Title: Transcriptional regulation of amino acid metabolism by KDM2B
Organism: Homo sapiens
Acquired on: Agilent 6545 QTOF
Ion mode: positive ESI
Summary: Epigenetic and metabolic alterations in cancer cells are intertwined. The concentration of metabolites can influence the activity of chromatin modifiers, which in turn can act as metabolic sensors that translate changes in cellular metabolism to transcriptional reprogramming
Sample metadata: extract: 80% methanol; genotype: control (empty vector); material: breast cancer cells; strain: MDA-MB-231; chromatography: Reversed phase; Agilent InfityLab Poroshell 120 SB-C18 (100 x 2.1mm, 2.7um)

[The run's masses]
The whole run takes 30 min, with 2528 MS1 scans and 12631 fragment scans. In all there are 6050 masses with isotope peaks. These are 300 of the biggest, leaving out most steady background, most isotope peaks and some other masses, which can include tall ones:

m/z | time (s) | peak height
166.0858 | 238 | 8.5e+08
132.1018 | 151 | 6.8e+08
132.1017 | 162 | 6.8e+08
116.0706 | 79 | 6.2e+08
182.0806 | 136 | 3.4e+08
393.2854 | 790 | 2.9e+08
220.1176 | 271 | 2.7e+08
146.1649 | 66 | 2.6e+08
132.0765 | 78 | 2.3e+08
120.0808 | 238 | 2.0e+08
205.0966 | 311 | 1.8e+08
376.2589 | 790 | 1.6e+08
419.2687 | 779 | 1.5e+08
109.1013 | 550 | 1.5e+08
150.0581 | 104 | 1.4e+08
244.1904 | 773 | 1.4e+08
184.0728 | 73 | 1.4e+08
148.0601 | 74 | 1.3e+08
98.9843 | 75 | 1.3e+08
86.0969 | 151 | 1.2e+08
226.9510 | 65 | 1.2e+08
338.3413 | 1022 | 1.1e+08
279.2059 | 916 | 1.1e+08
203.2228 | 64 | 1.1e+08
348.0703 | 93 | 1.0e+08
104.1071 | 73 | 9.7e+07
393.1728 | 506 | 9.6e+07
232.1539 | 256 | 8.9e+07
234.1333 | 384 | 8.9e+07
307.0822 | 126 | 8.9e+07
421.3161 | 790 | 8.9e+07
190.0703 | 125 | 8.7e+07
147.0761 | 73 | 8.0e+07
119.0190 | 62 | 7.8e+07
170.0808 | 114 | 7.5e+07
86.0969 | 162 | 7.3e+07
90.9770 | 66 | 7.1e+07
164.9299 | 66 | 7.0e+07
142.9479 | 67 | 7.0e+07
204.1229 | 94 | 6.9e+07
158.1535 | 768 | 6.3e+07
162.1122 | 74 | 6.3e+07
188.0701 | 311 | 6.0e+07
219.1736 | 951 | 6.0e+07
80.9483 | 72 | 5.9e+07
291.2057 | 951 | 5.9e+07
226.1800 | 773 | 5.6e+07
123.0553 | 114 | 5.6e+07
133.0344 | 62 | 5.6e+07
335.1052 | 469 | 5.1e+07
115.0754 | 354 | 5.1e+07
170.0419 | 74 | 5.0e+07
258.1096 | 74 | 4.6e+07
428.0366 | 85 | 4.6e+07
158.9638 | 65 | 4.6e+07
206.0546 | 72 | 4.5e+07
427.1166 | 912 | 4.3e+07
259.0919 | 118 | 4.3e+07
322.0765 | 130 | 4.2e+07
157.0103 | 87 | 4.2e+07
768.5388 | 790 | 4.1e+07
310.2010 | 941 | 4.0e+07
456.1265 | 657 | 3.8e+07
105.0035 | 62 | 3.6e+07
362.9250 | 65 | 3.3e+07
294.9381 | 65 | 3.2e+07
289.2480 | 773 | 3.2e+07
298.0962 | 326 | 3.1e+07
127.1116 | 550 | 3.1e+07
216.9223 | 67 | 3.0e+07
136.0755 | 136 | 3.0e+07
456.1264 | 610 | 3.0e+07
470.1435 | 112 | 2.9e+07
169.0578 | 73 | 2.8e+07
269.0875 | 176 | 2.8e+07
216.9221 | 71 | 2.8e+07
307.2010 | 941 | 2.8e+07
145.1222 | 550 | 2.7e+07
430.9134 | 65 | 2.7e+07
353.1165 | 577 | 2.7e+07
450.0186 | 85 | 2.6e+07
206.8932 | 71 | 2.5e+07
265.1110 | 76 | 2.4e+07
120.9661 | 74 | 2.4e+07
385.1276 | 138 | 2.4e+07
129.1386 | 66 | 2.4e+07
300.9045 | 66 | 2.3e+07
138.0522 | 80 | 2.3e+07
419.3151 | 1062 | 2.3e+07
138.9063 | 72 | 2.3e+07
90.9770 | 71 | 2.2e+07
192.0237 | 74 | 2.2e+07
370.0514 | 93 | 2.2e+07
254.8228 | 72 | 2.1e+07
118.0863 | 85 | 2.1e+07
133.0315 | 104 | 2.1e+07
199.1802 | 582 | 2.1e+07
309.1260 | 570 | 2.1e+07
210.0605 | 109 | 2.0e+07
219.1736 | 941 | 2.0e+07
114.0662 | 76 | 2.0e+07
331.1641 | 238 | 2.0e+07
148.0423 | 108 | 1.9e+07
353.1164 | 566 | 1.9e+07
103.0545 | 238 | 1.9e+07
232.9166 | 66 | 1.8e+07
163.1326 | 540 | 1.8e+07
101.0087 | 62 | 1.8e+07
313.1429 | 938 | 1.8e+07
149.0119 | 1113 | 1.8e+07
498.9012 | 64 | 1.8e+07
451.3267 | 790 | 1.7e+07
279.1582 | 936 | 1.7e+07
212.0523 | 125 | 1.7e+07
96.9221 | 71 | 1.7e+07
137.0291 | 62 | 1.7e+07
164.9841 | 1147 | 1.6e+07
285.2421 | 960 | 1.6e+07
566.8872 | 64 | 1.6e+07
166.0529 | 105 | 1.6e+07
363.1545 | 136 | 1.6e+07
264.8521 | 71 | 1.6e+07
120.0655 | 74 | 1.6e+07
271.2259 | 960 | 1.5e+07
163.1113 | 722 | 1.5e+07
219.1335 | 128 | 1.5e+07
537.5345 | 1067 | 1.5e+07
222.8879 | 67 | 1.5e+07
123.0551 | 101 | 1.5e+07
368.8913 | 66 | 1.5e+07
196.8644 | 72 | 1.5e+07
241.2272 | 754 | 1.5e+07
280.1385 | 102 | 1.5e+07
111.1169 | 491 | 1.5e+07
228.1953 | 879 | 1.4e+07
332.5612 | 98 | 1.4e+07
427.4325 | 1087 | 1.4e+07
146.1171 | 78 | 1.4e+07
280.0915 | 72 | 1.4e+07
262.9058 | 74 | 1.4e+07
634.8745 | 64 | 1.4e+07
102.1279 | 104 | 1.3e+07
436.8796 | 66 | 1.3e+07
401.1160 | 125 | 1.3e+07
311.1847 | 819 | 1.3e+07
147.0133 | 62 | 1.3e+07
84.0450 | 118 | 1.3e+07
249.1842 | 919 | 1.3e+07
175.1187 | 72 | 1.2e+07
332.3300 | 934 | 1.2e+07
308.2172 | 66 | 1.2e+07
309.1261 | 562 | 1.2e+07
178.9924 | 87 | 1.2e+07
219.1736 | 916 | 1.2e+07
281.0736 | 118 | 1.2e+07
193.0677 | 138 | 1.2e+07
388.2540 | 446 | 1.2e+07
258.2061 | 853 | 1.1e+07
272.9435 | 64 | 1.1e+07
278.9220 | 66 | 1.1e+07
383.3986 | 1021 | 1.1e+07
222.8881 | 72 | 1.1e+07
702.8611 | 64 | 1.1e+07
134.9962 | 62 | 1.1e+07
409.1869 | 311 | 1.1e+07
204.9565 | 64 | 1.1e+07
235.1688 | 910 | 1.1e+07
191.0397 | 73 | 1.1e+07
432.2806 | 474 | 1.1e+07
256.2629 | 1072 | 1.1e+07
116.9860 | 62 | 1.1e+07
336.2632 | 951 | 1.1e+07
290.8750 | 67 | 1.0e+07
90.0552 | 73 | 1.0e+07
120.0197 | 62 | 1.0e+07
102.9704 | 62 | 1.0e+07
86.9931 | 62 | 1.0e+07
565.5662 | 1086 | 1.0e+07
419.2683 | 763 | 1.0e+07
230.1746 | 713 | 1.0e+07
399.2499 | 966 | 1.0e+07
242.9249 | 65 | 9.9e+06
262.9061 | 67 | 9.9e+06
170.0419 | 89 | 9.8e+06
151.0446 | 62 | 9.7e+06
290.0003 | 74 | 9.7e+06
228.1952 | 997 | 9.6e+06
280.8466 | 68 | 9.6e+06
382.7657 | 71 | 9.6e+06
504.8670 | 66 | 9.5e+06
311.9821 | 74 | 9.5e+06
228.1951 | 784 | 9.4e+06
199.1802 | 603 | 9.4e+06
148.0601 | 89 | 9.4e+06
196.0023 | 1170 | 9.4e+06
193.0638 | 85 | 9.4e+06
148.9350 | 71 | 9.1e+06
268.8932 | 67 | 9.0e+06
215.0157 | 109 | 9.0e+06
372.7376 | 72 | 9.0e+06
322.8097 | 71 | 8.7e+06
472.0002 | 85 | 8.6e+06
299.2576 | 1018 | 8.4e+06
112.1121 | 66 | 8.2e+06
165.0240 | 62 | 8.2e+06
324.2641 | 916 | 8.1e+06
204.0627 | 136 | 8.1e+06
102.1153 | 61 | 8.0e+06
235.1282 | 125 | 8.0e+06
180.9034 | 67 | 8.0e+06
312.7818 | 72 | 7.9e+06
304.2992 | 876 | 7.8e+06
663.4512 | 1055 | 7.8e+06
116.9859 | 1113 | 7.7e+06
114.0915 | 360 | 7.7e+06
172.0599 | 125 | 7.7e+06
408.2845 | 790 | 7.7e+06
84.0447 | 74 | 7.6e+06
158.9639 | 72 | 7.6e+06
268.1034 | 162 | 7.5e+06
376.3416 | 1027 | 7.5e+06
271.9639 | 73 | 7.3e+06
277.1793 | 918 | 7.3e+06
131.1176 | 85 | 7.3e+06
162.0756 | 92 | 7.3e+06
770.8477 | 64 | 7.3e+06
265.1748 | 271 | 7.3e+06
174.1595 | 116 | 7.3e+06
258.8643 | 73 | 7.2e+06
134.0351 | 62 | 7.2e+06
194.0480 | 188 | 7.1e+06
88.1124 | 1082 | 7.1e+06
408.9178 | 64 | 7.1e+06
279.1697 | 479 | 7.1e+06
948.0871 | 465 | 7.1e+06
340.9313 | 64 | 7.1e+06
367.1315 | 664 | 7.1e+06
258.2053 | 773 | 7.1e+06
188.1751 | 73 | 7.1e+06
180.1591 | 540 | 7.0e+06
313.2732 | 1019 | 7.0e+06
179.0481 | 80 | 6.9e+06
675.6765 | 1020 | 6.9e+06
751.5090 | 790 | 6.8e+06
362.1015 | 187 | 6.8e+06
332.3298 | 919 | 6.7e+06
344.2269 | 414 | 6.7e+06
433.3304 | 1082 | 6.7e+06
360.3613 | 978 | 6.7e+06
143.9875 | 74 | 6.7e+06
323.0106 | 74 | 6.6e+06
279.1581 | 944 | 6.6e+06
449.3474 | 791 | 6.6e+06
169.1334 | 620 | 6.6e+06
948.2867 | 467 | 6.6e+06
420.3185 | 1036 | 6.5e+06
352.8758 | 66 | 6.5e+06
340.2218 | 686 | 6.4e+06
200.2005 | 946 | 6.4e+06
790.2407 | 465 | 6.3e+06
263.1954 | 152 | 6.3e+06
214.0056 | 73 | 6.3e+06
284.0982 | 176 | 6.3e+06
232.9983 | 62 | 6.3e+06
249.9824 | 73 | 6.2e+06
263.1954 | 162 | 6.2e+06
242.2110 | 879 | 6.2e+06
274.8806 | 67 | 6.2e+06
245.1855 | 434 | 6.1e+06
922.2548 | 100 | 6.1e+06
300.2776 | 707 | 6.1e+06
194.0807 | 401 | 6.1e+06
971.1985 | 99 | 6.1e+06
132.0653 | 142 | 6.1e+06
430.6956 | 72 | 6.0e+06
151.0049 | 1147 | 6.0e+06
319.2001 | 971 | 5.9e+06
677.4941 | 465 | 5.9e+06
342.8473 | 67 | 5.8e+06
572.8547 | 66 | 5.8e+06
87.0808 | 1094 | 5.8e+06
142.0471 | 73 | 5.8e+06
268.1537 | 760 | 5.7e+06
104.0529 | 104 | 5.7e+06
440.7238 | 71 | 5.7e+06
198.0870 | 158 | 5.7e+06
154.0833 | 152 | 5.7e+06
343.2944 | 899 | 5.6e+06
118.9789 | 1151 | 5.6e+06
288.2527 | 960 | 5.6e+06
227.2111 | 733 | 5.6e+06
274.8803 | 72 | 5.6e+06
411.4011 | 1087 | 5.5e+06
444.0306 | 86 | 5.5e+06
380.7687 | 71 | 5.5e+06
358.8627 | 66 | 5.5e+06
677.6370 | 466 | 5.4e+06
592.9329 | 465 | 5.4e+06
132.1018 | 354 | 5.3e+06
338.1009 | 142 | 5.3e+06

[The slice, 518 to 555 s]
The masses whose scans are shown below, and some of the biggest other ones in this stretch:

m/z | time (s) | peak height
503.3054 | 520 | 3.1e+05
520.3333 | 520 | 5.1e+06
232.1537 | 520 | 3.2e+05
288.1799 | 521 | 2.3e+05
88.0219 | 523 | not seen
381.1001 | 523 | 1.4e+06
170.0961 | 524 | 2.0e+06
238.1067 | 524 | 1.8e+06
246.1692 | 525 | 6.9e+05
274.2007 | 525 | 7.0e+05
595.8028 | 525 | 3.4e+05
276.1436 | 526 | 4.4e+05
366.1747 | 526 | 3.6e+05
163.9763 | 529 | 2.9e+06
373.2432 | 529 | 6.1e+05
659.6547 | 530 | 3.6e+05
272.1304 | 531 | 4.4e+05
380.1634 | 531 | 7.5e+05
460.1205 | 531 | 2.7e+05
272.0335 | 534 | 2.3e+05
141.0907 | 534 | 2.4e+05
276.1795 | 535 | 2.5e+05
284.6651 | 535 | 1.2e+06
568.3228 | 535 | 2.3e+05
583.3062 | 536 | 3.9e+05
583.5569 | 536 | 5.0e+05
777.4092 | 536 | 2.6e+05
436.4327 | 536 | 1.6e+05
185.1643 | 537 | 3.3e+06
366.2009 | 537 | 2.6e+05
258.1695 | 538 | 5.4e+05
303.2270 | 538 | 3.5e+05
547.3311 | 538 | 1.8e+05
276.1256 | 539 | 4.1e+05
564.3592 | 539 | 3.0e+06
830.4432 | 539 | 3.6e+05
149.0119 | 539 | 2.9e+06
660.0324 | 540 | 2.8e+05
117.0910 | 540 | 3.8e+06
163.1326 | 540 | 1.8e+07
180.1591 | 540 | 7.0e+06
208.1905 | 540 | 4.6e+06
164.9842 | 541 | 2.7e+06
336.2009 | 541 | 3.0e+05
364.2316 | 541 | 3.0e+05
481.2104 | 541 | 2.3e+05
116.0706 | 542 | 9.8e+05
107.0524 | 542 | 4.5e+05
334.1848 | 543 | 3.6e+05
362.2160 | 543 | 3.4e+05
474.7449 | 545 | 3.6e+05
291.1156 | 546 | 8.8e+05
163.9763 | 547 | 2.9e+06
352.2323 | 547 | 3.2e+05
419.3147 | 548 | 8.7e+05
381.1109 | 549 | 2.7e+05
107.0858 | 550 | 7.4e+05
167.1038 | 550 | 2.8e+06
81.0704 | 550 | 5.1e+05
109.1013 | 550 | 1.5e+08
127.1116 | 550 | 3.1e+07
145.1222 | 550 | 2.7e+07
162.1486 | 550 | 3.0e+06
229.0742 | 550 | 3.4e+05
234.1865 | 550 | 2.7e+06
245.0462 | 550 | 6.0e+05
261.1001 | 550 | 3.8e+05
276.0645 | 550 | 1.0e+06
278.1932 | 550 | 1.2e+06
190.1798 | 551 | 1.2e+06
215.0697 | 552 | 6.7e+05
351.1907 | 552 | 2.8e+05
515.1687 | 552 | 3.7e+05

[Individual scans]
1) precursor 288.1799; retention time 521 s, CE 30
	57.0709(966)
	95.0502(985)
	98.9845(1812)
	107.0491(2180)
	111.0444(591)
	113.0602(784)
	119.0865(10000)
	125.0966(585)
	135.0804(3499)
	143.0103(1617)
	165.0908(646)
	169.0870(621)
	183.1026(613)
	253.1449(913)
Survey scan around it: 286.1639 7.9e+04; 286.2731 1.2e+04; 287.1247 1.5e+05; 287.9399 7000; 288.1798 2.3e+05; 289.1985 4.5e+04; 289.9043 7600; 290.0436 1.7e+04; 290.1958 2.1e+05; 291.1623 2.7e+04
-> The ion is C14H26NO5+. (p = 0.96).
Peak assignments:
57.0709 C4H9+
95.0502 C6H7O+
107.0491 C7H7O+
111.0444 C6H7O2+
113.0602 C6H9O2+
119.0865 C9H11+
125.0966 C8H13O+
135.0804 C9H11O+
169.0870 C9H13O3+
183.1026 C10H15O3+
253.1449 C14H21O4+ (loss of H2O + NH3)

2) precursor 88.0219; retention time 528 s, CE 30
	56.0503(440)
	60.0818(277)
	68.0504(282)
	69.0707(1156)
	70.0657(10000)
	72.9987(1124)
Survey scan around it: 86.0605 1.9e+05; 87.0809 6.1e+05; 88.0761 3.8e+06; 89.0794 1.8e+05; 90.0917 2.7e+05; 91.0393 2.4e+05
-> Unassigned.

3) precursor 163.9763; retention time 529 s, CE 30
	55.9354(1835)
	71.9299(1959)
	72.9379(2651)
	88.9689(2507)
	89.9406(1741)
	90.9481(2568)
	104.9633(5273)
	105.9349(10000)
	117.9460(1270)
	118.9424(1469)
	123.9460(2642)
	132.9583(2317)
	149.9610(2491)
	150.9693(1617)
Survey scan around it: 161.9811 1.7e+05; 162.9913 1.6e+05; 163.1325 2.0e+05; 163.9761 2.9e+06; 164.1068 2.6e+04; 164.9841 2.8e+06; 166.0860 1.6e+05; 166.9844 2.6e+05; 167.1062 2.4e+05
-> Reads as inorganic or metal-containing ion. (p = 0.80)

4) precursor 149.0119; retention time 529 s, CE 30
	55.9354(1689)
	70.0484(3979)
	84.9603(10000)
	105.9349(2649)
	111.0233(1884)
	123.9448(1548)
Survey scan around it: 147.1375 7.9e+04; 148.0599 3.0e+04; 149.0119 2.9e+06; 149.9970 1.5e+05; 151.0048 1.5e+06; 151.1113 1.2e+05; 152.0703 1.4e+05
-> Reads as inorganic or metal-containing ion. (p = 0.80)

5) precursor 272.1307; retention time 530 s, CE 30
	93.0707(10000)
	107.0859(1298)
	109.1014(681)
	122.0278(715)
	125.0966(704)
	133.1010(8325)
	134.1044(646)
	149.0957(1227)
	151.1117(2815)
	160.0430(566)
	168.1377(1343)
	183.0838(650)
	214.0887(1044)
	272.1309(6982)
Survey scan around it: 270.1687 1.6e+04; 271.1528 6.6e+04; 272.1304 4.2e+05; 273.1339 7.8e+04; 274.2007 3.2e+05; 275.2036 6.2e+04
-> Tentative composition C13H22NO3S+. (p = 0.78).
Peak assignments:
93.0707 C7H9+
107.0859 C8H11+
109.1014 C8H13+
122.0278 C3H8NO2S+
125.0966 C8H13O+
133.1010 C10H13+
149.0957 C10H13O+
151.1117 C10H15O+
160.0430 C6H10NO2S+
183.0838 C10H15OS+ (loss of C3H7NO2)
272.1309 C13H22NO3S+ (precursor)

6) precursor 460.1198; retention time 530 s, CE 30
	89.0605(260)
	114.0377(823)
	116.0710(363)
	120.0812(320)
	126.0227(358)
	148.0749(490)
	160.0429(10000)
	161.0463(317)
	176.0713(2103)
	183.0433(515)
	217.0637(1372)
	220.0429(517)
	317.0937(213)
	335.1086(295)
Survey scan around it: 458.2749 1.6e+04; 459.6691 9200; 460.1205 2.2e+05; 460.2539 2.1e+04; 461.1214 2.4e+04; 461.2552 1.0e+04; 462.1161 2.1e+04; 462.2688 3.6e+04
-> Tentative composition C18H26N3O7S2+. (p = 0.80).
Peak assignments:
114.0377 C5H8NS+
160.0429 C6H10NO2S+
176.0713 C10H10NO2+
220.0429 C11H10NO2S+

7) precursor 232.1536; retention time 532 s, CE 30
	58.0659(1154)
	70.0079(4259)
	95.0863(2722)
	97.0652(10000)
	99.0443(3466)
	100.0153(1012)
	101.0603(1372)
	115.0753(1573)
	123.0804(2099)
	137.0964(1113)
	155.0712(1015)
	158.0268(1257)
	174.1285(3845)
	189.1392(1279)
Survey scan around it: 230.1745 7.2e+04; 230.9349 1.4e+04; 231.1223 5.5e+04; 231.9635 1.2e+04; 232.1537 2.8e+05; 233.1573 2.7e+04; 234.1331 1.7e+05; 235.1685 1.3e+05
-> C11H22NO4+; most likely C11H18O4 as [M+NH4]+. No structure assigned. (p = 0.83).
Peak assignments:
95.0863 C7H11+
97.0652 C6H9O+
99.0443 C5H7O2+
101.0603 C5H9O2+
115.0753 C6H11O2+
123.0804 C8H11O+
137.0964 C9H13O+
155.0712 C8H11O3+

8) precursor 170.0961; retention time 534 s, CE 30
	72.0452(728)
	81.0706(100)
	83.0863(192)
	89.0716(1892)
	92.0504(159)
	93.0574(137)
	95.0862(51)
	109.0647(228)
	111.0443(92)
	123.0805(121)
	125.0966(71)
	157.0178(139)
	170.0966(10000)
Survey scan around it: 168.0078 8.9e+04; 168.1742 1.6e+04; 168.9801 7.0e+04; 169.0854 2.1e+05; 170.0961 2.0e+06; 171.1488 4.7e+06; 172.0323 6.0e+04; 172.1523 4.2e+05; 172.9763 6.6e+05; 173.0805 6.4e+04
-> The ion is C12H12N+.

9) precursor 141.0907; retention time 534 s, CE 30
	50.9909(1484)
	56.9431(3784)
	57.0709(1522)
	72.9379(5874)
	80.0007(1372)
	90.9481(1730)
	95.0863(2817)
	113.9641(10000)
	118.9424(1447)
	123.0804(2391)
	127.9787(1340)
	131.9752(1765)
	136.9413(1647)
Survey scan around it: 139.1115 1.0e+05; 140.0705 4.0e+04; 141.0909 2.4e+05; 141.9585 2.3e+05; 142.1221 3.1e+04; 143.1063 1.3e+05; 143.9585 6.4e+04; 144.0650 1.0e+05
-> C8H13O2+; most likely C8H12O2 as [M+H]+. No structure assigned. Some main peaks are unassigned, so the spectrum may be mixed.

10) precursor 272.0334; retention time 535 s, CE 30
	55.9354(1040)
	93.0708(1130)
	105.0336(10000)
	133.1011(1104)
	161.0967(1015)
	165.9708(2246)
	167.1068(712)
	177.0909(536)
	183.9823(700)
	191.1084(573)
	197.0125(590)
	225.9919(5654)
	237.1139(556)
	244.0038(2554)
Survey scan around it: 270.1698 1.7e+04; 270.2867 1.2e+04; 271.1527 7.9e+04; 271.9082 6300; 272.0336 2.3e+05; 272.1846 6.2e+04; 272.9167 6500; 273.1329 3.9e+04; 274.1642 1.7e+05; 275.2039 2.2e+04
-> Losses from the precursor: C2H4 to 244.0038, C2H6O to 225.9919. Low-mass fragments fit 93.0708 C7H9+. Ranked ion formulas (unconfirmed): C9H10N3O5S+ 0.14.

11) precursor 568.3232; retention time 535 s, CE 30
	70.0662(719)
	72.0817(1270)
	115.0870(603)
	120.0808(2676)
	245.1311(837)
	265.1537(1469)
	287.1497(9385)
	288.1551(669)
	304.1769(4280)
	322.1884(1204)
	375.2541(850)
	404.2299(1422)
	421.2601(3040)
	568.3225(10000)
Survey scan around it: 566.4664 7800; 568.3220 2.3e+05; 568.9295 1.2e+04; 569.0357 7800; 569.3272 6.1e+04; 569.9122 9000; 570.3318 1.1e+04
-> Low-mass fragments fit 120.0808 C8H10N+, 115.0870 C5H11N2O+. Commonly read as 120.0808 (phenylalanine immonium), though other structures fit.

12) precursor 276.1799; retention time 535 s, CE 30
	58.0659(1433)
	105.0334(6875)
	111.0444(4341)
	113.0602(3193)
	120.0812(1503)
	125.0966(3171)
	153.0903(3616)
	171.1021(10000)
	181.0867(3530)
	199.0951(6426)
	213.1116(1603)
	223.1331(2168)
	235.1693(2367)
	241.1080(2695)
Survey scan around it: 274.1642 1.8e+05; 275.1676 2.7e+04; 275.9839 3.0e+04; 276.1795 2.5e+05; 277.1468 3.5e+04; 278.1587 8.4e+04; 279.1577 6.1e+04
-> C13H26NO5+; most likely C13H22O5 as [M+NH4]+. No structure assigned. (p = 0.85).
Peak assignments:
105.0334 C7H5O+
111.0444 C6H7O2+
113.0602 C6H9O2+
125.0966 C8H13O+
171.1021 C9H15O3+
181.0867 C10H13O3+
223.1331 C13H19O3+ (loss of 2 H2O + NH3)

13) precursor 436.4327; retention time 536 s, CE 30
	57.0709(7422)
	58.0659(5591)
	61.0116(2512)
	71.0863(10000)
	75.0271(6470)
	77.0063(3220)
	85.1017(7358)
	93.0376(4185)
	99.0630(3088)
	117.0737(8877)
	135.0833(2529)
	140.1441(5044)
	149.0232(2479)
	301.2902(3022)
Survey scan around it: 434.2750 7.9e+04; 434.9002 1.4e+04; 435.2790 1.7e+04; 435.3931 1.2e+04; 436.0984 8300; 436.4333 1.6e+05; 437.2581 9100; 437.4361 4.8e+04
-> Low-mass fragments fit 140.1441 C9H18N+, 85.1017 C6H13+, 71.0863 C5H11+.

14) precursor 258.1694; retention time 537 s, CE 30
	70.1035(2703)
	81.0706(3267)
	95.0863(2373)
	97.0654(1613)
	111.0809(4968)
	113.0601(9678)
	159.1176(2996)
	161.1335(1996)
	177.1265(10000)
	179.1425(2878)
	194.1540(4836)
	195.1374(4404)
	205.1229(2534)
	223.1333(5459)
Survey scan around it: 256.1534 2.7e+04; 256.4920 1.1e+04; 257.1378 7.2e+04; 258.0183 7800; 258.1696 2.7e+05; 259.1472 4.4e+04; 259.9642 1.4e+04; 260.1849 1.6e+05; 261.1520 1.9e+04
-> The ion is C13H24NO4+. (p = 0.93).
Peak assignments:
81.0706 C6H9+
95.0863 C7H11+
97.0654 C6H9O+
111.0809 C7H11O+
113.0601 C6H9O2+
159.1176 C12H15+
161.1335 C12H17+
194.1540 C12H20NO+ (loss of CH2O2 + H2O)
205.1229 C13H17O2+ (loss of 2 H2O + NH3)
223.1333 C13H19O3+ (loss of H2O + NH3)

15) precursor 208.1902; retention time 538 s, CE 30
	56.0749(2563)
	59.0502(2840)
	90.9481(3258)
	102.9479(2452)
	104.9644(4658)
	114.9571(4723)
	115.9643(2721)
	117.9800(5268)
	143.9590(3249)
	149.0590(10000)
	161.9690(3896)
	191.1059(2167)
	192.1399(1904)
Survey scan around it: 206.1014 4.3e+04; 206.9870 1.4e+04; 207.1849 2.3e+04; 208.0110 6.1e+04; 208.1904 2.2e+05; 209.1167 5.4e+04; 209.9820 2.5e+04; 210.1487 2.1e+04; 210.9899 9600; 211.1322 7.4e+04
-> Tentative composition C10H26NO3+. Another ion of the same compound would help confirm this. Some main peaks are unassigned, so the spectrum may be mixed.

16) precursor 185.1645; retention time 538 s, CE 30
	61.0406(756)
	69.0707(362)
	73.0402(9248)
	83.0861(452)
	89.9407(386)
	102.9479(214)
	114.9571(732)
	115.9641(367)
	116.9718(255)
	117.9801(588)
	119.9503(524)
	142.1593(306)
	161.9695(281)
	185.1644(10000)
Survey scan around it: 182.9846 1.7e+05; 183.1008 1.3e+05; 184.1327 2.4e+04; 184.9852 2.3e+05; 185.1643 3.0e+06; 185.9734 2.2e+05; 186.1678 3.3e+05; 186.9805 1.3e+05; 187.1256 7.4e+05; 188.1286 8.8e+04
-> Tentative composition C10H21N2O+. (p = 0.59).
Peak assignments:
73.0402 C2H5N2O+
83.0861 C6H11+
185.1644 C10H21N2O+ (precursor)

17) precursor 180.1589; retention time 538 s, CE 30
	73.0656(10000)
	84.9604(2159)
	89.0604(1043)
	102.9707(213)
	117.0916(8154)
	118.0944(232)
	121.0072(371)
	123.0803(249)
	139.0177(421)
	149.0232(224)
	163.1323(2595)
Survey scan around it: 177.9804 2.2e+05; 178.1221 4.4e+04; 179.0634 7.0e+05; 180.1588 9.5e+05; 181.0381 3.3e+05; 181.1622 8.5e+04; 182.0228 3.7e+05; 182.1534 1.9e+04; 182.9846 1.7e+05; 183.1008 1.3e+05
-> Likely Diethylene glycol diethyl ether, CCOCCOCCOCC (C8H18O3, [M+NH4]+). (p = 0.75). Class: Organooxygen compounds.
Peak assignments:
73.0656 C4H9O+
89.0604 C4H9O2+
117.0916 C6H13O2+
Possible structures for C8H18O3 [M+NH4]+ (probability):
Diethylene glycol diethyl ether, CCOCCOCCOCC, p=0.75
not listed, p=0.25

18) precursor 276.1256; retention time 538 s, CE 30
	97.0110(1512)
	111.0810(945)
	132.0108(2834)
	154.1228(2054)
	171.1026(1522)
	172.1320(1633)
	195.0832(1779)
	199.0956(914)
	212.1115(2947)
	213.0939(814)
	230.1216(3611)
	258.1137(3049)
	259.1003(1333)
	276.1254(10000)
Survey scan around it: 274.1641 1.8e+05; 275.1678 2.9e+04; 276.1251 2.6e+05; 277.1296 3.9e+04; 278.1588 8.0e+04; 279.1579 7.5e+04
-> Losses from the precursor: NH3 to 259.1003, CH2O2 to 230.1216, CH2O2 + H2O to 212.1115. Low-mass fragments fit 171.1026 C9H15O3+, 154.1228 C9H16NO+, 111.0810 C7H11O+.

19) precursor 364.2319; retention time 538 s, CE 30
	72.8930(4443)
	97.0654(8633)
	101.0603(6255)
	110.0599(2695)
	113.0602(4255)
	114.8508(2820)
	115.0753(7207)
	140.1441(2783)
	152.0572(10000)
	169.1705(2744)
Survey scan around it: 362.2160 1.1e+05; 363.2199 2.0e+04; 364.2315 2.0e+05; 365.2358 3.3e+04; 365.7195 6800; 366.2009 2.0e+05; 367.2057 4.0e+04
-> Tentative composition C17H34NO7+. Another ion of the same compound would help confirm this. (p = 0.70).
Peak assignments:
97.0654 C6H9O+
101.0603 C5H9O2+
110.0599 C6H8NO+
113.0602 C6H9O2+
115.0753 C6H11O2+
140.1441 C9H18N+

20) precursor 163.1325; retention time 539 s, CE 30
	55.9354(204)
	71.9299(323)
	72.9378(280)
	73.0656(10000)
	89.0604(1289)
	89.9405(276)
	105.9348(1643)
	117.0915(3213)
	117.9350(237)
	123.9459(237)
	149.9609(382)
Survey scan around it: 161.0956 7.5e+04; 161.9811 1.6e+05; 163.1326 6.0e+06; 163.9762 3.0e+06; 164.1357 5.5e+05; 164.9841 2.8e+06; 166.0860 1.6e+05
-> Appears at about the same time as scan 17, and together they fit one molecule, C8H18O3, as [M+NH4]+ there and [M+H]+ here. Likely Diethylene glycol diethyl ether, CCOCCOCCOCC (C8H18O3, [M+H]+). (p = 0.75).
Peak assignments:
73.0656 C4H9O+ (loss of C4H10O2)
89.0604 C4H9O2+ (loss of C4H10O)
117.0915 C6H13O2+ (loss of C2H6O)
Possible structures for C8H18O3 [M+H]+ (probability):
Diethylene glycol diethyl ether, CCOCCOCCOCC, p=0.75
3,3-diethoxybutan-2-ol, CCOC(C)(OCC)C(C)O, p=0.03
not listed, p=0.22

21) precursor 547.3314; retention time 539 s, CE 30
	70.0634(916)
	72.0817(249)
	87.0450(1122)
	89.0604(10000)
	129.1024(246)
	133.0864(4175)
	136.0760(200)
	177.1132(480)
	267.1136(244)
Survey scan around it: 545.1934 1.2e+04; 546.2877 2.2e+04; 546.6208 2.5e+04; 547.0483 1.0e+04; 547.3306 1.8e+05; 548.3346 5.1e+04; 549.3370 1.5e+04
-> Likely dodecaethylene glycol, OCCOCCOCCOCCOCCOCCOCCOCCOCCOCCOCCOCCO (C24H50O13, [M+H]+). (p = 0.83).
Peak assignments:
87.0450 C4H7O2+
89.0604 C4H9O2+
133.0864 C6H13O3+
177.1132 C8H17O4+
Possible structures for C24H50O13 [M+H]+ (probability):
dodecaethylene glycol, OCCOCCOCCOCCOCCOCCOCCOCCOCCOCCOCCOCCO, p=0.83
not listed, p=0.17

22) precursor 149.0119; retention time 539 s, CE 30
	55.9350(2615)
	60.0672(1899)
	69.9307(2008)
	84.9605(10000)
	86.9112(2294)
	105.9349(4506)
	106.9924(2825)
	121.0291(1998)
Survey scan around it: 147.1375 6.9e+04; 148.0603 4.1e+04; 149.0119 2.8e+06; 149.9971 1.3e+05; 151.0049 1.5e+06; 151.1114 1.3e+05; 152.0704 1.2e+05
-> Reads as inorganic or metal-containing ion. (p = 0.80)

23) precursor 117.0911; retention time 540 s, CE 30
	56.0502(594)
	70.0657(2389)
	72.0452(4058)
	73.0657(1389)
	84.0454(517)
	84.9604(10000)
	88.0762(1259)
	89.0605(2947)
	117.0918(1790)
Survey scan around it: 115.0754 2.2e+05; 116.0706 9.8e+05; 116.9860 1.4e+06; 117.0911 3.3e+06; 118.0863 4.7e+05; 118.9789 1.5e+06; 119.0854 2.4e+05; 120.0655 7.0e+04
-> Elutes with scan 17, whose fragments include this mass, so it may be a piece broken off in the ion source. Going by this scan only: Losses from the precursor: C2H4 to 89.0605. Low-mass fragments fit 89.0605 C4H9O2+, 88.0762 C4H10NO+, 72.0452 C3H6NO+, 70.0657 C4H8N+, 56.0502 C3H6N+. Commonly read as 89.0605 (polyethylene glycol unit), 70.0657 (proline immonium), though other structures fit.

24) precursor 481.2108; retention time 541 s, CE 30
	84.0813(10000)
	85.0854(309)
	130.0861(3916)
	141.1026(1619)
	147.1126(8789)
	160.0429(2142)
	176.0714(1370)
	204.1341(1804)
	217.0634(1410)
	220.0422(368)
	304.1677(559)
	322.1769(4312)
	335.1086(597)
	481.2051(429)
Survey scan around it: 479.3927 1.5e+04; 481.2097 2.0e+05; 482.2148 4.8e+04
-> Tentatively penicilloyl polylysine, CC1(C)SC(C(NC(=O)Cc2ccccc2)C(=O)NCCCCC(N)C(=O)O)NC1C(=O)O or a related isomer (C22H32N4O6S, [M+H]+). (p = 0.52).
Peak assignments:
84.0813 C5H10N+
130.0861 C6H12NO2+
141.1026 C7H13N2O+
147.1126 C6H15N2O2+
160.0429 C6H10NO2S+
176.0714 C10H10NO2+
204.1341 C8H18N3O3+
322.1769 C16H24N3O4+
Possible structures for C22H32N4O6S [M+H]+ (probability):
penicilloyl polylysine, CC1(C)SC(C(NC(=O)Cc2ccccc2)C(=O)NCCCCC(N)C(=O)O)NC1C(=O)O, p=0.35
not listed, p=0.65

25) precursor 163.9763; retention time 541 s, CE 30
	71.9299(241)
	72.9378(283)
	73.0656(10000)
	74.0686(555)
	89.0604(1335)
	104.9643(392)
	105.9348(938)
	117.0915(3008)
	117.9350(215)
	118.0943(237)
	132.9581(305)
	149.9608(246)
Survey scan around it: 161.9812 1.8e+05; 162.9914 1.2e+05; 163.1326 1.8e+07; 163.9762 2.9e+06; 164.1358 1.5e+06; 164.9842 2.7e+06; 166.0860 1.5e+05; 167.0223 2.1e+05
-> Reads as inorganic or metal-containing ion. (p = 0.80)

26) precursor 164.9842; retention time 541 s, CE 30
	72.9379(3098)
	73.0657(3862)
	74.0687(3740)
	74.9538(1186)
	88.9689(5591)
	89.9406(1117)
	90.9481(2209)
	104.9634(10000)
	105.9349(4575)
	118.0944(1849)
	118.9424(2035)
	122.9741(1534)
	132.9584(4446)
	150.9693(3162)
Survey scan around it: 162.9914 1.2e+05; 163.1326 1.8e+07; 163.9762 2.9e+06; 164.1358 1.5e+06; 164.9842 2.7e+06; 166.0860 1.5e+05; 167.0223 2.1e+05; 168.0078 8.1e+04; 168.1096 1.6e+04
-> Reads as inorganic or metal-containing ion. (p = 0.80)

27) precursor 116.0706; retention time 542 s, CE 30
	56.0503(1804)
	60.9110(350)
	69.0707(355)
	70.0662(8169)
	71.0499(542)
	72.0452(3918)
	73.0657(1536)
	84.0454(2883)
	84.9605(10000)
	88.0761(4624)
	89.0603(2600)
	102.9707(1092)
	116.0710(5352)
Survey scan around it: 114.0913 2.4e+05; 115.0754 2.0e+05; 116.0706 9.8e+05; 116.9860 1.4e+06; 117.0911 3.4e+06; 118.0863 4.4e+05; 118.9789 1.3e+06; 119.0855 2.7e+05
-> C5H10NO2+; most likely C5H9NO2 as [M+H]+. No structure assigned. (p = 0.75).
Peak assignments:
56.0503 C3H6N+ (loss of C2H4O2)
70.0662 C4H8N+ (loss of CH2O2)
71.0499 C4H7O+ (loss of CH3NO)
72.0452 C3H6NO+ (loss of C2H4O)
73.0657 C4H9O+ (loss of HNCO)
84.0454 C4H6NO+ (loss of CH4O)
88.0761 C4H10NO+ (loss of CO)
89.0603 C4H9O2+ (loss of HCN)
116.0710 C5H10NO2+ (precursor)

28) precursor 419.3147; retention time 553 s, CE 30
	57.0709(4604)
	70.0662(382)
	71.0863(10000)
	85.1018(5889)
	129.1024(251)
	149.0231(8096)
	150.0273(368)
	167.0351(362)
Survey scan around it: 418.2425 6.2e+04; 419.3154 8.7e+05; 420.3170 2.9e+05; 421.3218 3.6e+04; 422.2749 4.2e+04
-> Low-mass fragments fit 85.1018 C6H13+, 71.0863 C5H11+.

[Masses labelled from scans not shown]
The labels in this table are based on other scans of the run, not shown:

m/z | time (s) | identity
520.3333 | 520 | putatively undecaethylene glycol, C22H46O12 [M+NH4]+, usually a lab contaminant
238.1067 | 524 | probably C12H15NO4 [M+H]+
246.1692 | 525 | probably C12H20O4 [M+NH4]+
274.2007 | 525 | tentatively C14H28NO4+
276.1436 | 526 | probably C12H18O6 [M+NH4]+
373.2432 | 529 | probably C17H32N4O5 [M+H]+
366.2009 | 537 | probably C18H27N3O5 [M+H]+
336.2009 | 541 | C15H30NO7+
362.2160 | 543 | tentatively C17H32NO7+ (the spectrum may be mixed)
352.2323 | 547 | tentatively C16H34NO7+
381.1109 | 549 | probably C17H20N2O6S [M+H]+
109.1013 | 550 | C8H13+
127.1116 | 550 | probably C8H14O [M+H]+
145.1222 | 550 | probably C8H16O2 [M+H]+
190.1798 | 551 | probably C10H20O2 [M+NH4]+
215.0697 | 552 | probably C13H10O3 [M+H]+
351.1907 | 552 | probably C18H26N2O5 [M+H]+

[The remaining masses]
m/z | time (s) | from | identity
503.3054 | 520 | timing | probably [M+H]+ of the molecule that gives 520.3333 (putatively undecaethylene glycol), usually a lab contaminant
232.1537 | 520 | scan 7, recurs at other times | probably C11H18O4 [M+NH4]+ (perhaps background, or a peak's tail)
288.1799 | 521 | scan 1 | C14H26NO5+
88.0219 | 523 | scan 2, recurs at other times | unlabelled (perhaps background, or a peak's tail)
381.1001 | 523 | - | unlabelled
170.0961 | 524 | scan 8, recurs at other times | probably C12H12N+ (perhaps background, or a peak's tail)
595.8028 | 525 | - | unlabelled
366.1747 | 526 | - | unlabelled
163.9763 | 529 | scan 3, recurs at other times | probably an inorganic or metal-containing ion (perhaps background, or a peak's tail)
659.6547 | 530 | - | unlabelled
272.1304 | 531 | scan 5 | tentatively C13H22NO3S+
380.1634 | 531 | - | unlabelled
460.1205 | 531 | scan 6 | tentatively C18H26N3O7S2+
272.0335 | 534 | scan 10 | unlabelled
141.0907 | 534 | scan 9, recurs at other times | probably C8H12O2 [M+H]+ (the spectrum may be mixed) (perhaps background, or a peak's tail)
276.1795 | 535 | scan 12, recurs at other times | probably C13H22O5 [M+NH4]+ (perhaps background, or a peak's tail)
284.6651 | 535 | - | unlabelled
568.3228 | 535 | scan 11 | unlabelled
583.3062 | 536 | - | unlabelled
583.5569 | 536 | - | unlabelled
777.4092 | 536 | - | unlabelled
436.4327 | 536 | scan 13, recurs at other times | unlabelled (perhaps background, or a peak's tail)
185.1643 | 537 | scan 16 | tentatively C10H21N2O+
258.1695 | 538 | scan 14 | C13H24NO4+
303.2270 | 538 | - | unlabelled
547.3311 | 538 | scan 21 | likely dodecaethylene glycol, C24H50O13 [M+H]+, usually a lab contaminant
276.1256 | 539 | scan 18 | unlabelled
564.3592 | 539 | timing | probably [M+NH4]+ of the molecule that gives 547.3311 (likely dodecaethylene glycol), usually a lab contaminant
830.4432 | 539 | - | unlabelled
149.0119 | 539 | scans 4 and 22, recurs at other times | probably an inorganic or metal-containing ion (perhaps background, or a peak's tail)
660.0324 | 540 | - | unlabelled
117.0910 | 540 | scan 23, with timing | probably an in-source fragment of the molecule that gives 163.1326 (likely Diethylene glycol diethyl ether), usually a lab contaminant
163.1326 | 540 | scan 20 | likely Diethylene glycol diethyl ether, C8H18O3 [M+H]+, usually a lab contaminant
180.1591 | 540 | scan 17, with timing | probably [M+NH4]+ of the molecule that gives 163.1326 (likely Diethylene glycol diethyl ether), usually a lab contaminant
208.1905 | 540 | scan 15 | tentatively C10H26NO3+ (the spectrum may be mixed)
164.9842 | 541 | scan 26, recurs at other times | probably an inorganic or metal-containing ion (perhaps background, or a peak's tail)
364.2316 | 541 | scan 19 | tentatively C17H34NO7+
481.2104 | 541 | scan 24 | tentatively penicilloyl polylysine or an isomer, C22H32N4O6S [M+H]+
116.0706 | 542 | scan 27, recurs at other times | probably C5H9NO2 [M+H]+ (perhaps background, or a peak's tail)
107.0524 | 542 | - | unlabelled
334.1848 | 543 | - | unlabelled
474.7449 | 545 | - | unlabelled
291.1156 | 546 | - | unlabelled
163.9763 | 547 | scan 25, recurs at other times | probably an inorganic or metal-containing ion (perhaps background, or a peak's tail)
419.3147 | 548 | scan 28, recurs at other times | unlabelled (perhaps background, or a peak's tail)
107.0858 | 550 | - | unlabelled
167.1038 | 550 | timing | probably [M+Na]+ of the molecule that gives 145.1222 (C8H16O2)
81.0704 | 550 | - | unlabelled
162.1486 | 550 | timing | probably [M+NH4]+ of the molecule that gives 145.1222 (C8H16O2)
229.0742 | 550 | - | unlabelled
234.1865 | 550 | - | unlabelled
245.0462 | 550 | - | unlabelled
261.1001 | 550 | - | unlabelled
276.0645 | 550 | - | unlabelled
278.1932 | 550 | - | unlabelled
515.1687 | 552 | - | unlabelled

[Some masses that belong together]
- At 520 s, 2 masses probably come from one molecule, putatively undecaethylene glycol (C22H46O12), usually a lab contaminant: 520.3333 [M+NH4]+ and 503.3054 [M+H]+.
- At 538 s, 2 masses probably come from one molecule, likely dodecaethylene glycol (C24H50O13), usually a lab contaminant: 547.3311 [M+H]+ and 564.3592 [M+NH4]+.
- At 540 s, 3 masses probably come from one molecule, likely Diethylene glycol diethyl ether (C8H18O3), usually a lab contaminant: 163.1326 [M+H]+, 180.1591 [M+NH4]+ and 117.0910 fragment.
- At 550 s, 3 masses probably come from one molecule, C8H16O2: 145.1222 [M+H]+, 167.1038 [M+Na]+ and 162.1486 [M+NH4]+.